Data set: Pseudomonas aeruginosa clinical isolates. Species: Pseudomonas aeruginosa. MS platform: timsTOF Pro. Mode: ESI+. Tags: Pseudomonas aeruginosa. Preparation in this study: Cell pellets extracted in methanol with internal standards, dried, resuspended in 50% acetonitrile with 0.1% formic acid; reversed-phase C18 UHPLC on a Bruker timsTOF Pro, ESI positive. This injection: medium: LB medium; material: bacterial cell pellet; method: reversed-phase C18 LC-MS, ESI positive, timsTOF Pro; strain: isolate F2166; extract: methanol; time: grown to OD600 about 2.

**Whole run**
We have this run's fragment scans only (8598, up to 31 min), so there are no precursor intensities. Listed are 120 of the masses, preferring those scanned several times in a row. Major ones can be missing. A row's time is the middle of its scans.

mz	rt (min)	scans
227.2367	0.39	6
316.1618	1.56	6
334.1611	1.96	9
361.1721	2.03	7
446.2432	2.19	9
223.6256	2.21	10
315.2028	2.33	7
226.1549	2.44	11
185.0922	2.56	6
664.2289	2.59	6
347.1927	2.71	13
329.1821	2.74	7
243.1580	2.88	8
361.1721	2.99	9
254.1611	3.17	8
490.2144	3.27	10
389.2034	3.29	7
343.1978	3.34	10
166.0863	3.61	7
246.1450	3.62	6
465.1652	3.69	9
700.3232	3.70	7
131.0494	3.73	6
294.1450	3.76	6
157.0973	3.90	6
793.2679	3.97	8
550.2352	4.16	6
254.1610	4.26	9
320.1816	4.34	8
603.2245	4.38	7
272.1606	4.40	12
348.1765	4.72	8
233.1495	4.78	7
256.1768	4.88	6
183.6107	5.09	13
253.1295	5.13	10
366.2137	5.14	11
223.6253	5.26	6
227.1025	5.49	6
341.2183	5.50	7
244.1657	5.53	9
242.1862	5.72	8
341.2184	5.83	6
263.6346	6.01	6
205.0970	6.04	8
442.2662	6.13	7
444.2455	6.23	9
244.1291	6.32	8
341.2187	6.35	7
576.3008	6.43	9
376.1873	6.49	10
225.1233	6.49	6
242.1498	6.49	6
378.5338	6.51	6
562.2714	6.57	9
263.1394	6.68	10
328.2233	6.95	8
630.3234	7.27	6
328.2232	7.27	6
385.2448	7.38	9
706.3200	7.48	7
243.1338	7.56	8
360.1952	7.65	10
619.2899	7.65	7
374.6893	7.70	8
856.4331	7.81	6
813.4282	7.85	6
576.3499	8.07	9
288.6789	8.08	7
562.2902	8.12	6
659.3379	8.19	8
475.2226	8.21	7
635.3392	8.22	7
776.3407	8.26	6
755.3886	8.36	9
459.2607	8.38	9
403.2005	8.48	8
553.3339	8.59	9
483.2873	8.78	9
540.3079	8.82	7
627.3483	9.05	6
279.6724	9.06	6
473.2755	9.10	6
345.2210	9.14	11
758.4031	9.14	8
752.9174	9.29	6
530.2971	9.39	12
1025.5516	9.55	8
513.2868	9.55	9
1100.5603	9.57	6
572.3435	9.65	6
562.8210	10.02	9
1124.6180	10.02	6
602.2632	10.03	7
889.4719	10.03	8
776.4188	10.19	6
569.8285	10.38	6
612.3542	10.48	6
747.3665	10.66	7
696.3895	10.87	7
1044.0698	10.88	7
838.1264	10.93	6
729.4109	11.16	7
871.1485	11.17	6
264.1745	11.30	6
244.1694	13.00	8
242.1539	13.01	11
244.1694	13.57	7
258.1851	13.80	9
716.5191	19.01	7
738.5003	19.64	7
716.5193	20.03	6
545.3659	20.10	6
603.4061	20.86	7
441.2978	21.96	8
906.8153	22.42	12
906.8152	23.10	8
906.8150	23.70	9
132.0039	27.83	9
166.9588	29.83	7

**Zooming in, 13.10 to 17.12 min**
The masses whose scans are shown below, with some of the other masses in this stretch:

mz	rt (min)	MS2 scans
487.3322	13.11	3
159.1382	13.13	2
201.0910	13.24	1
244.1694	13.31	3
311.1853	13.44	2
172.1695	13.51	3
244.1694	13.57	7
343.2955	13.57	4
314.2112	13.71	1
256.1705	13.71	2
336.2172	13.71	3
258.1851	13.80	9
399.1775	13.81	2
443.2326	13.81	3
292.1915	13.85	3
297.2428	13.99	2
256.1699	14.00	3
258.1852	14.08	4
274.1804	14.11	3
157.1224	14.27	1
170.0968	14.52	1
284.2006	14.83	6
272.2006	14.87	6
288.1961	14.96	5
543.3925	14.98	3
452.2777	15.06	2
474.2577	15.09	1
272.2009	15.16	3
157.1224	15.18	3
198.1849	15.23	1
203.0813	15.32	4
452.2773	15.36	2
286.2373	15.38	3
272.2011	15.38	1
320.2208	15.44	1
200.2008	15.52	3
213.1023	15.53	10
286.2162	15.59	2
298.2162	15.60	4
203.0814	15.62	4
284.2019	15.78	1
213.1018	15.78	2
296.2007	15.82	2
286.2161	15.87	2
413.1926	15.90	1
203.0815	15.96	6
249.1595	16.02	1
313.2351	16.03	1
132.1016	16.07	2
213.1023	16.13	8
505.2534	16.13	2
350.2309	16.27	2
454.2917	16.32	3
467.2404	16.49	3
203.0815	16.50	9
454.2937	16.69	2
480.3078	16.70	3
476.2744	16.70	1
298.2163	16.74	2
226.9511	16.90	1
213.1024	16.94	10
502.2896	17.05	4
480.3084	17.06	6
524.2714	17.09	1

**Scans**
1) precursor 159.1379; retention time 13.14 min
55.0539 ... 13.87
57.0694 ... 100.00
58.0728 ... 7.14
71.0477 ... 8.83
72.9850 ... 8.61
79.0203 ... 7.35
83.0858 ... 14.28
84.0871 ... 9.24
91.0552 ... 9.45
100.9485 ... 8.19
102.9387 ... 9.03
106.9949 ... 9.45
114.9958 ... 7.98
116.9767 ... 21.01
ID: Ion formula C9H19O2+; adduct and structure open. (p = 0.97).
Possible structures for C9H18O2 [M+H]+ (probability):
Octyl formate, CCCCCCCCOC=O, p=10%
3,5,5-trimethyl-hexanoic acid, CC(CC(=O)O)CC(C)(C)C, p=4%
none of these, p=86%
Annotated peaks:
55.0539 = C4H7+
57.0694 = C4H9+
83.0858 = C6H11+ (C3H8O2 lost)

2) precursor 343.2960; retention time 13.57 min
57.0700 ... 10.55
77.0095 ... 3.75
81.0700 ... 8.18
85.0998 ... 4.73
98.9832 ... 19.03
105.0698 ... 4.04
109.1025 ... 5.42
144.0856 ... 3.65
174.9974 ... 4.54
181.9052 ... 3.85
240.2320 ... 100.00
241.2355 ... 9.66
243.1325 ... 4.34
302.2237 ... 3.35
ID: Ion formula C19H39N2O3+; adduct and structure open. (p = 1.00). Class: Carboxylic acids and derivatives.
Annotated peaks:
57.0700 = C4H9+
81.0700 = C6H9+
105.0698 = C8H9+
240.2320 = C15H30NO+

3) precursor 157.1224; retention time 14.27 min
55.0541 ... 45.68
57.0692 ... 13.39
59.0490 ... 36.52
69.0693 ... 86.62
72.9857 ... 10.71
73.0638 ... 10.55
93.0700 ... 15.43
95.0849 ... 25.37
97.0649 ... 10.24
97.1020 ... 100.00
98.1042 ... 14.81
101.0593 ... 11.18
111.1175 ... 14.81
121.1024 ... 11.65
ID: Likely formula C9H16O2 ([M+H]+, ion C9H17O2+). (p = 0.89). Class: Lactones.
Annotated peaks:
55.0541 = C4H7+
57.0692 = C4H9+
59.0490 = C3H7O+ (C6H10O lost)
69.0693 = C5H9+ (C4H8O2 lost)
93.0700 = C7H9+
95.0849 = C7H11+ (C2H6O2 lost)
97.0649 = C6H9O+ (C3H8O lost)
97.1020 = C7H13+ (C2H4O2 lost)
101.0593 = C5H9O2+ (C4H8 lost)
111.1175 = C8H15+ (CH2O2 lost)

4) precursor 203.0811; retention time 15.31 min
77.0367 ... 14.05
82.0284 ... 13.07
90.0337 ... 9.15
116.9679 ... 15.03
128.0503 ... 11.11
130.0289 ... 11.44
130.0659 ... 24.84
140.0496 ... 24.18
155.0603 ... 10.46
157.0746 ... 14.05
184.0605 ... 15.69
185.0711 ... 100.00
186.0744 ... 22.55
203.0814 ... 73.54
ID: C11H10N2O2, [M+H]+: Vasicinone or an isomer (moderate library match). c1cccc2c(=O)n3c(nc12)C(O)CC3. Compound class: Organoheterocyclic compounds / Diazanaphthalenes.
Annotated peaks:
82.0284 = C4H4NO+
90.0337 = C6H4N+
128.0503 = C9H6N+ (C2H5NO2 lost)
130.0659 = C9H8N+ (C2H3NO2 lost)
140.0496 = C10H6N+ (CH5NO2 lost)
155.0603 = C10H7N2+ (CH4O2 lost)
185.0711 = C11H9N2O+ (H2O lost)
203.0814 = precursor

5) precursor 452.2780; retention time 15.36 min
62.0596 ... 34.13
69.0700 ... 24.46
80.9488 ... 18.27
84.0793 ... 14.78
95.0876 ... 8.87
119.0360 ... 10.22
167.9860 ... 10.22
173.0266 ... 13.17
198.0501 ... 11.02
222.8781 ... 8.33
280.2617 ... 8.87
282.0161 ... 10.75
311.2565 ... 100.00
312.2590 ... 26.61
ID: Lipid: LPE 16:1 (C21H42NO7P, [M+H]+). The chain is known only by its carbons and double bonds.
Annotated peaks:
62.0596 = C2H8NO+
69.0700 = C5H9+
119.0360 = C7H5NO+•

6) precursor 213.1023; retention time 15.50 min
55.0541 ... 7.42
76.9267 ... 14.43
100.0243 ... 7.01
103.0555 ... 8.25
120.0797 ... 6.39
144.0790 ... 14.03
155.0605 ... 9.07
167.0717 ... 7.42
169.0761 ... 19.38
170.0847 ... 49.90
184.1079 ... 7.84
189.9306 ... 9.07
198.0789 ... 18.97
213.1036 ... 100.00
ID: Likely formula C13H12N2O ([M+H]+, ion C13H13N2O+). (p = 0.92).
Possible structures for C13H12N2O [M+H]+ (probability):
Harmine, COc1ccc2c(c1)[nH]c1c(C)nccc12, p=39%
6-Methoxyharman, COc1ccc2[nH]c3c(C)nccc3c2c1, p=11%
7-methoxy-4-methyl-9H-pyrido[2,3-b]indole, COc1ccc2c(c1)[nH]c1nccc(C)c12, p=4%
none of these, p=46%
Annotated peaks:
55.0541 = C4H7+
155.0605 = C10H7N2+ (C3H6O lost)
169.0761 = C11H9N2+ (C2H4O lost)
170.0847 = C11H10N2+•
198.0789 = C12H10N2O+•
213.1036 = precursor

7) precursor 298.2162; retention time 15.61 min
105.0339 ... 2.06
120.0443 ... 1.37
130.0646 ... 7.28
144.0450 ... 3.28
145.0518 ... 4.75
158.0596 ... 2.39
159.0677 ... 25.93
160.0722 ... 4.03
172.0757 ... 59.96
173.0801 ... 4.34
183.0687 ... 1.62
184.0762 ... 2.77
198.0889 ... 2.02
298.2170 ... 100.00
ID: Likely formula C20H27NO ([M+H]+, ion C20H28NO+). (p = 0.99). Class: Quinolines and derivatives.
Possible structures for C20H27NO [M+H]+ (probability):
2-[(Z)-undec-4-enyl]-1H-quinolin-4-one, CCCCCCC=CCCCc1cc(=O)c2ccccc2[nH]1, p=22%
none of these, p=78%
Annotated peaks:
130.0646 = C9H8N+
144.0450 = C9H6NO+
159.0677 = C10H9NO+•
172.0757 = C11H10NO+
184.0762 = C12H10NO+
298.2170 = precursor

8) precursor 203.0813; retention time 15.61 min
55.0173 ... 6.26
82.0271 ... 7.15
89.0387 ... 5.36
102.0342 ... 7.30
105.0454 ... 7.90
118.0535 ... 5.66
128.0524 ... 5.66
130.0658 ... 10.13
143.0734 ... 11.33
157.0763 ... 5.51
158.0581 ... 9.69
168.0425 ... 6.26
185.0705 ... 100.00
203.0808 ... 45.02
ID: Formula C11H10N2O2, ion [M+H]+. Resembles Vasicinone (O=c1c2ccccc2nc2n1CCC2O) but not peak for peak; possibly an isomer. Class: Organoheterocyclic compounds / Diazanaphthalenes.
Annotated peaks:
130.0658 = C9H8N+ (C2H3NO2 lost)
157.0763 = C10H9N2+ (CH2O2 lost)
185.0705 = C11H9N2O+ (H2O lost)
203.0808 = precursor

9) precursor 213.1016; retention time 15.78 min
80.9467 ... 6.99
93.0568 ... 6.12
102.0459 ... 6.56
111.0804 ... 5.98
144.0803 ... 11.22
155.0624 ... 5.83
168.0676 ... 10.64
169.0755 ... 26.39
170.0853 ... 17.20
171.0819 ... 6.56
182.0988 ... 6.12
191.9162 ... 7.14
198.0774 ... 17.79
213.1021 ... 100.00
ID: Best ion formula, uncertain: C13H13N2O+.

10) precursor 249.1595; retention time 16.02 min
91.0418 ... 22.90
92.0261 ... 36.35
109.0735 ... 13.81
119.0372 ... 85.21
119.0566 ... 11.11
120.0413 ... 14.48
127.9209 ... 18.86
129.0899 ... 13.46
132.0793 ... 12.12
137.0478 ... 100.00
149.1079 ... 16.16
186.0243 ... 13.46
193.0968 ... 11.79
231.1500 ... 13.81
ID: Best ion formula, uncertain: C14H21N2O2+. (p = 0.82).
Annotated peaks:
91.0418 = C6H5N+•
92.0261 = C6H4O+•
119.0372 = C7H5NO+•
137.0478 = C7H7NO2+•
149.1079 = C9H13N2+
193.0968 = C10H13N2O2+ (C4H8 lost)
231.1500 = C14H19N2O+ (H2O lost)

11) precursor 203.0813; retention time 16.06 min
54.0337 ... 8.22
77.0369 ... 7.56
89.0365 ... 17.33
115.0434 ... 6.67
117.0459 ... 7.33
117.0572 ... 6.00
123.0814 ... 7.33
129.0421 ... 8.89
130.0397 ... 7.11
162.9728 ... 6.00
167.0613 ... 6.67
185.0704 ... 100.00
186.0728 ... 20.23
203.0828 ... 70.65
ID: Likely formula C11H10N2O2 ([M+H]+, ion C11H11N2O2+). (p = 0.94).
Possible structures for C11H10N2O2 [M+H]+ (probability):
Vasicinone, O=c1c2ccccc2nc2n1CCC2O, p=39%
none of these, p=61%
Annotated peaks:
54.0337 = C3H4N+
167.0613 = C11H7N2+ (2 H2O lost)
185.0704 = C11H9N2O+ (H2O lost)
203.0828 = precursor

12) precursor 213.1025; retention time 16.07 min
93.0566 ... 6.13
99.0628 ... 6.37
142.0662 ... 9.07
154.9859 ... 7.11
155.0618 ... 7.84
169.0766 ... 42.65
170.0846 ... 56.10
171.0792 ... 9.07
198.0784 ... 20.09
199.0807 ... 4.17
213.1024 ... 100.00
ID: [M+H]+ of Harmine (C13H12N2O); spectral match. COc1ccc2c(c1)[nH]c1c(C)nccc12. Compound class: Alkaloids and derivatives / Harmala alkaloids.
Annotated peaks:
93.0566 = C6H7N+•
142.0662 = C10H8N+ (C3H5NO lost)
169.0766 = C11H9N2+ (C2H4O lost)
170.0846 = C11H10N2+•
198.0784 = C12H10N2O+•
213.1024 = precursor

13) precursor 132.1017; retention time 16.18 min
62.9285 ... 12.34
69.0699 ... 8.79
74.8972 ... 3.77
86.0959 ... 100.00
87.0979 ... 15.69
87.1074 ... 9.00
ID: Likely formula C6H13NO2 ([M+H]+, ion C6H14NO2+). (p = 0.96). Class: Carboxylic acids and derivatives.
Possible structures for C6H13NO2 [M+H]+ (probability):
Leucine, CC(C)CC(N)C(=O)O, p=20%
Isoleucine, CCC(C)C(N)C(=O)O, p=13%
none of these, p=67%
Annotated peaks:
69.0699 = C5H9+ (CH5NO2 lost)
86.0959 = C5H12N+ (CH2O2 lost)

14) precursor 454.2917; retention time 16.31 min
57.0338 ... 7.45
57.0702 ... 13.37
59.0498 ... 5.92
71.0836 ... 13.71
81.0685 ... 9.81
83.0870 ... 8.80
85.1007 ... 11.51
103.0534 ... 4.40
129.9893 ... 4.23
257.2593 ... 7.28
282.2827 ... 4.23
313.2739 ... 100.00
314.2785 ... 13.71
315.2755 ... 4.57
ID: lysophosphatidylethanolamine; LPE 16:0; C21H44NO7P; [M+H]+.
Annotated peaks:
57.0338 = C3H5O+
57.0702 = C4H9+
59.0498 = C3H7O+
85.1007 = C6H13+
103.0534 = C8H7+
313.2739 = C19H37O3+

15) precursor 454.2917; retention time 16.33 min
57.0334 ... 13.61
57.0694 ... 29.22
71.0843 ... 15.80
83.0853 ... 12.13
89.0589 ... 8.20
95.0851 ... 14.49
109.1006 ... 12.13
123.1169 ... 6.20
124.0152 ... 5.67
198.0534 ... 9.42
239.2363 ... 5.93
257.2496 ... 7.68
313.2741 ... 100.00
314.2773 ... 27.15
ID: Level 3: LPE 16:0 | C21H44NO7P | [M+H]+. The spectrum gives chain length, not branching or attachment site.
Annotated peaks:
57.0334 = C3H5O+
57.0694 = C4H9+
83.0853 = C6H11+
89.0589 = C4H9O2+
95.0851 = C7H11+
109.1006 = C8H13+
123.1169 = C9H15+
124.0152 = C2H7NO3P+
198.0534 = C5H13NO5P+
239.2363 = C16H31O+
313.2741 = C19H37O3+

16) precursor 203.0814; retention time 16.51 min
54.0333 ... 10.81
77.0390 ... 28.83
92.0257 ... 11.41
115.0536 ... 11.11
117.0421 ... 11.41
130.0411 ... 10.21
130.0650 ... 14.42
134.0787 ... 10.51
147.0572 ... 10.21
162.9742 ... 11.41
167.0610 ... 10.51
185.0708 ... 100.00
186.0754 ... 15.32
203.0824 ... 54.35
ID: Vasicinone, O=c1c2ccccc2nc2n1CCC2O or a close isomer (C11H10N2O2, [M+H]+). (p = 0.91). Class: Diazanaphthalenes.
Possible structures for C11H10N2O2 [M+H]+ (probability):
Vasicinone, O=c1c2ccccc2nc2n1CCC2O, p=42%
none of these, p=58%
Annotated peaks:
54.0333 = C3H4N+
77.0390 = C6H5+
92.0257 = C6H4O+•
115.0536 = C9H7+ (C2H4N2O2 lost)
130.0411 = C9H6O+•
130.0650 = C9H8N+ (C2H3NO2 lost)
167.0610 = C11H7N2+ (2 H2O lost)
185.0708 = C11H9N2O+ (H2O lost)
203.0824 = precursor

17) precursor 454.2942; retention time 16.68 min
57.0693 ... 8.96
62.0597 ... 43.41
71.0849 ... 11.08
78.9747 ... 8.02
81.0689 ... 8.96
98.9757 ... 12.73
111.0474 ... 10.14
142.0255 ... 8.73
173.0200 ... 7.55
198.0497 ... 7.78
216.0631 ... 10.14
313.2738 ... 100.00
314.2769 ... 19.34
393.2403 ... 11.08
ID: [M+H]+ of LPE 16:0, C21H44NO7P (rule-based lipid annotation).
Annotated peaks:
57.0693 = C4H9+
62.0597 = C2H8NO+
71.0849 = C5H11+
216.0631 = C5H15NO6P+
313.2738 = C19H37O3+
393.2403 = C19H38O6P+ (C2H7NO lost)

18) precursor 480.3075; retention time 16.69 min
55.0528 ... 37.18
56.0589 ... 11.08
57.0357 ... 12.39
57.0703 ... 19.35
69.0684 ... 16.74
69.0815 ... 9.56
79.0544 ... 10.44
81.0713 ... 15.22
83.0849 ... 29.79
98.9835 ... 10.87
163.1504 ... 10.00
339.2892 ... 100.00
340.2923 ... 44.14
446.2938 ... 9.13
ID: LPE 18:1, C23H46NO7P, [M+H]+; lysophosphatidylethanolamine by its class-specific fragments. Double-bond position and branching are not determined.
Annotated peaks:
57.0703 = C4H9+
79.0544 = C6H7+
83.0849 = C6H11+
98.9835 = H4O4P+
339.2892 = C21H39O3+

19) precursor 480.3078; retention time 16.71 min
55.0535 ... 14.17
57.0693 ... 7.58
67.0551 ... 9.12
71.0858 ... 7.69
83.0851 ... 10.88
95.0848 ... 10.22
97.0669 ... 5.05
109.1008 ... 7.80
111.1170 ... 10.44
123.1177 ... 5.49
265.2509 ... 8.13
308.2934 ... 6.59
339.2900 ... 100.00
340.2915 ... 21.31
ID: Fragments are those of a lysophosphatidylethanolamine. Mass fits LPE 18:1, C23H46NO7P, as [M+H]+. The chain is known only by its carbons and double bonds.
Annotated peaks:
55.0535 = C4H7+
57.0693 = C4H9+
67.0551 = C5H7+
71.0858 = C5H11+
83.0851 = C6H11+
95.0848 = C7H11+
109.1008 = C8H13+
111.1170 = C8H15+
123.1177 = C9H15+
339.2900 = C21H39O3+

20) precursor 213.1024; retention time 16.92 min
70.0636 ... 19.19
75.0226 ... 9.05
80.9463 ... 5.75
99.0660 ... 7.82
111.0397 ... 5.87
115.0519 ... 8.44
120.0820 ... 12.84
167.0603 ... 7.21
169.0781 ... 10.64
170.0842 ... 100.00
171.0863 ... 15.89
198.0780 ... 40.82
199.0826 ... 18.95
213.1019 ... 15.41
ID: Likely formula C13H12N2O ([M+H]+, ion C13H13N2O+). (p = 0.94).
Possible structures for C13H12N2O [M+H]+ (probability):
Harmine, COc1ccc2c(c1)[nH]c1c(C)nccc12, p=26%
6-Methoxyharman, COc1ccc2[nH]c3c(C)nccc3c2c1, p=11%
7-methoxy-1-methyl-2H-pyrido[3,4-b]indole, COc1ccc2c3cc[nH]c(C)c-3nc2c1, p=10%
none of these, p=53%
Annotated peaks:
167.0603 = C11H7N2+ (C2H6O lost)
170.0842 = C11H10N2+•
198.0780 = C12H10N2O+•
213.1019 = precursor

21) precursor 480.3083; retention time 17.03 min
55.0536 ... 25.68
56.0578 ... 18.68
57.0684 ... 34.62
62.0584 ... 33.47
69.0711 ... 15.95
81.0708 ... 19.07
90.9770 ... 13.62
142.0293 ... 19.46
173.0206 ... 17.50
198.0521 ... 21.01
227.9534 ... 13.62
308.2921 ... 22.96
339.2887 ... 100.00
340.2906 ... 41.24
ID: lysophosphatidylethanolamine; LPE 18:1; C23H46NO7P; [M+H]+.
Annotated peaks:
55.0536 = C4H7+
81.0708 = C6H9+
173.0206 = C3H10O6P+
198.0521 = C5H13NO5P+
339.2887 = C21H39O3+

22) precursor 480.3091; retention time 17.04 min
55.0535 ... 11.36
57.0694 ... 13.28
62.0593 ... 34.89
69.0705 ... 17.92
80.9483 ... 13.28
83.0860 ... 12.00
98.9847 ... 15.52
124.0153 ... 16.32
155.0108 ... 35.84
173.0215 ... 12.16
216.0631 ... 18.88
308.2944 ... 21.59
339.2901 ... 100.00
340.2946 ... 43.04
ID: Fragments are those of a lysophosphatidylethanolamine. Mass fits LPE 18:1, C23H46NO7P, as [M+H]+.
Annotated peaks:
55.0535 = C4H7+
57.0694 = C4H9+
62.0593 = C2H8NO+
69.0705 = C5H9+
83.0860 = C6H11+
98.9847 = H4O4P+
124.0153 = C2H7NO3P+
155.0108 = C3H8O5P+
173.0215 = C3H10O6P+
216.0631 = C5H15NO6P+
308.2944 = C20H38NO+
339.2901 = C21H39O3+

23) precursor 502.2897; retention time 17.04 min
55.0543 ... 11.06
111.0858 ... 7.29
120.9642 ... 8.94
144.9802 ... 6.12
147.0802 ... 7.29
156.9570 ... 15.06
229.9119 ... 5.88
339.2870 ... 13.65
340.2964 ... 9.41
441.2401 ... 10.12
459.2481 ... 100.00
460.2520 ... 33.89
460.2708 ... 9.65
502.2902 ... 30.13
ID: Appears at about the same time as scan 21, and together they fit one molecule, C23H46NO7P, as [M+H]+ there and [M+Na]+ here. The ion is then C23H46NNaO7P+.
Annotated peaks:
55.0543 = C4H7+
147.0802 = C10H11O+
339.2870 = C19H40NaO3+
441.2401 = C21H39NaO6P+ (C2H7NO lost)
459.2481 = C21H41NaO7P+ (C2H5N lost)
502.2902 = precursor

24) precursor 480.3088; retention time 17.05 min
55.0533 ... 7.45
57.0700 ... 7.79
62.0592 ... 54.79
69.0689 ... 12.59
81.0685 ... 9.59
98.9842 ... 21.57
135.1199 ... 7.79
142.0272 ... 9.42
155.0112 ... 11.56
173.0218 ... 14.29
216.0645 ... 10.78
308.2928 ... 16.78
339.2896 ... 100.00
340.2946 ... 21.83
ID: Fragments are those of a lysophosphatidylethanolamine. Mass fits LPE 18:1, C23H46NO7P, as [M+H]+.
Annotated peaks:
55.0533 = C4H7+
57.0700 = C4H9+
62.0592 = C2H8NO+
98.9842 = H4O4P+
142.0272 = C2H9NO4P+
155.0112 = C3H8O5P+
173.0218 = C3H10O6P+
339.2896 = C21H39O3+

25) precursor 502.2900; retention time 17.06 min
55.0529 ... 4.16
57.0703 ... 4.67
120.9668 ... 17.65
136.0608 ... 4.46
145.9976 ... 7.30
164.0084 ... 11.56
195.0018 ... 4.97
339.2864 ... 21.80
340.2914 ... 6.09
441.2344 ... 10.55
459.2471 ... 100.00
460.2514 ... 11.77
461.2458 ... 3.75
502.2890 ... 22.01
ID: Elutes with scan 21, and together they fit one molecule, C23H46NO7P, as [M+H]+ there and [M+Na]+ here. So this ion is probably C23H46NNaO7P+.
Annotated peaks:
57.0703 = C4H9+
136.0608 = C4H10NO4+
145.9976 = C2H6NNaO3P+
164.0084 = C2H8NNaO4P+
339.2864 = C19H40NaO3+
459.2471 = C21H41NaO7P+ (C2H5N lost)
502.2890 = precursor

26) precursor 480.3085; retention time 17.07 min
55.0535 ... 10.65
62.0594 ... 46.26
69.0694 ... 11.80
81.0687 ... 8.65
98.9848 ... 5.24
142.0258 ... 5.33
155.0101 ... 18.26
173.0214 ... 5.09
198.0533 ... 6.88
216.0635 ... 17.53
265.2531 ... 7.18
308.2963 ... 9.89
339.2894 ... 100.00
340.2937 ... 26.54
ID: LPE 18:1, C23H46NO7P, [M+H]+; lysophosphatidylethanolamine by its class-specific fragments.
Annotated peaks:
55.0535 = C4H7+
62.0594 = C2H8NO+
69.0694 = C5H9+
98.9848 = H4O4P+
142.0258 = C2H9NO4P+
155.0101 = C3H8O5P+
173.0214 = C3H10O6P+
198.0533 = C5H13NO5P+
216.0635 = C5H15NO6P+
265.2531 = C18H33O+
308.2963 = C20H38NO+
339.2894 = C21H39O3+

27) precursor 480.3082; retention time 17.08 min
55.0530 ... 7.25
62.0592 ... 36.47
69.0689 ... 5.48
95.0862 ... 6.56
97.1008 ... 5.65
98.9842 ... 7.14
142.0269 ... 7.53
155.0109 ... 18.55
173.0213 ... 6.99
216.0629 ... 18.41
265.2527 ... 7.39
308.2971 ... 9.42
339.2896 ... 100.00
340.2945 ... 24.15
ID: Lipid: LPE 18:1 (C23H46NO7P, [M+H]+). Double-bond position and branching are not determined.
Annotated peaks:
62.0592 = C2H8NO+
69.0689 = C5H9+
95.0862 = C7H11+
97.1008 = C7H13+
98.9842 = H4O4P+
142.0269 = C2H9NO4P+
155.0109 = C3H8O5P+
173.0213 = C3H10O6P+
216.0629 = C5H15NO6P+
265.2527 = C18H33O+
339.2896 = C21H39O3+

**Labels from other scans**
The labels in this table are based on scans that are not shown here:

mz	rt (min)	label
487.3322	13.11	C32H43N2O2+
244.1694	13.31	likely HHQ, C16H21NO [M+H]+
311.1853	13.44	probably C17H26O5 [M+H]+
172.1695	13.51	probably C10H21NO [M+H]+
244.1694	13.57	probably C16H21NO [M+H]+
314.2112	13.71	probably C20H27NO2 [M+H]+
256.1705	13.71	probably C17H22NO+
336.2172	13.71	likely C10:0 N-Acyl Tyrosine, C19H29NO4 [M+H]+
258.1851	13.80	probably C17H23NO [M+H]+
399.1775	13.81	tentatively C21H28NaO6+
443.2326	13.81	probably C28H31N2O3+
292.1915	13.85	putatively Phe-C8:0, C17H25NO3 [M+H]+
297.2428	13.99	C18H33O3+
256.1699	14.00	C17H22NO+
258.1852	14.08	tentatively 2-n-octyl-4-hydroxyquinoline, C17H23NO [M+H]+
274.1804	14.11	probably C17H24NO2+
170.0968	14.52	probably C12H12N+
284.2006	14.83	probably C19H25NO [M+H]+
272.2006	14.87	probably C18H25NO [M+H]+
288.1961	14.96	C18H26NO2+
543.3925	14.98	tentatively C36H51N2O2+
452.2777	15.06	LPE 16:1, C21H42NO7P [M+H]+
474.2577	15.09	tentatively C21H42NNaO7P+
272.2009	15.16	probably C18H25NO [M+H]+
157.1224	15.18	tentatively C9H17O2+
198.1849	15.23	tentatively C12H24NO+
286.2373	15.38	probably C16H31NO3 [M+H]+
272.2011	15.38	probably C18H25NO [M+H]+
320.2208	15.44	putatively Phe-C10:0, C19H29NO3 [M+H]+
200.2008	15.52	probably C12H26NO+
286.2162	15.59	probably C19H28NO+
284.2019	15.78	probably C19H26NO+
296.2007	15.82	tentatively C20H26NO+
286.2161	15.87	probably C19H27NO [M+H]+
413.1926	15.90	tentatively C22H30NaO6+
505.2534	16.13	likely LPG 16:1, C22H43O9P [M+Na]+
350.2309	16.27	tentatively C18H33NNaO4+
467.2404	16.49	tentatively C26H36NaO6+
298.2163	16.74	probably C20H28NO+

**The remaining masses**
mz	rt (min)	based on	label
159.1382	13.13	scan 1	C9H19O2+
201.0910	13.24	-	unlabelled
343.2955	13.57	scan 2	C19H39N2O3+
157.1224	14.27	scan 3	probably C9H16O2 [M+H]+
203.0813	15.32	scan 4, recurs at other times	tentatively Vasicinone or an isomer, C11H10N2O2 [M+H]+ (perhaps background, or a peak's tail)
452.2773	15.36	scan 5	LPE 16:1, C21H42NO7P [M+H]+
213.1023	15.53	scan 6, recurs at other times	probably C13H12N2O [M+H]+ (perhaps background, or a peak's tail)
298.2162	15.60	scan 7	probably C20H27NO [M+H]+
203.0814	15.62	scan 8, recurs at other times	tentatively Vasicinone or an isomer, C11H10N2O2 [M+H]+ (perhaps background, or a peak's tail)
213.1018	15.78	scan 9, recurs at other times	tentatively C13H13N2O+ (perhaps background, or a peak's tail)
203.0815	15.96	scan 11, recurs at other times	probably C11H10N2O2 [M+H]+ (perhaps background, or a peak's tail)
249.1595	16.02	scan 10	tentatively C14H21N2O2+
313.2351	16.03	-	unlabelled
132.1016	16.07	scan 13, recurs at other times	probably C6H13NO2 [M+H]+ (perhaps background, or a peak's tail)
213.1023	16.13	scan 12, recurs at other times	putatively Harmine, C13H12N2O [M+H]+ (perhaps background, or a peak's tail)
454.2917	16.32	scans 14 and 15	LPE 16:0, C21H44NO7P [M+H]+
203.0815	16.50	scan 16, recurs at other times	Vasicinone or an isomer, C11H10N2O2 [M+H]+ (perhaps background, or a peak's tail)
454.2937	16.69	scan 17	LPE 16:0, C21H44NO7P [M+H]+
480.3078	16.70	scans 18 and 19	LPE 18:1, C23H46NO7P [M+H]+
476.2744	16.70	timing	probably [M+Na]+ of the molecule that gives 454.2937 (LPE 16:0)
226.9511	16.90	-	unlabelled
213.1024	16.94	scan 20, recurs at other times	probably C13H12N2O [M+H]+ (perhaps background, or a peak's tail)
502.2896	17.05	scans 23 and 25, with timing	probably [M+Na]+ of the molecule that gives 480.3084 (LPE 18:1)
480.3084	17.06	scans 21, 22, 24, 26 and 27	LPE 18:1, C23H46NO7P [M+H]+
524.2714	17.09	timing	probably [M+2Na-H]+ of the molecule that gives 480.3084 (LPE 18:1)

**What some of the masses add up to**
- At 16.69 min, 2 masses probably come from one molecule, LPE 16:0 (C21H44NO7P): 454.2937 [M+H]+ and 476.2744 [M+Na]+.
- At 17.06 min, 3 masses probably come from one molecule, LPE 18:1 (C23H46NO7P): 480.3084 [M+H]+, 502.2896 [M+Na]+ and 524.2714 [M+2Na-H]+.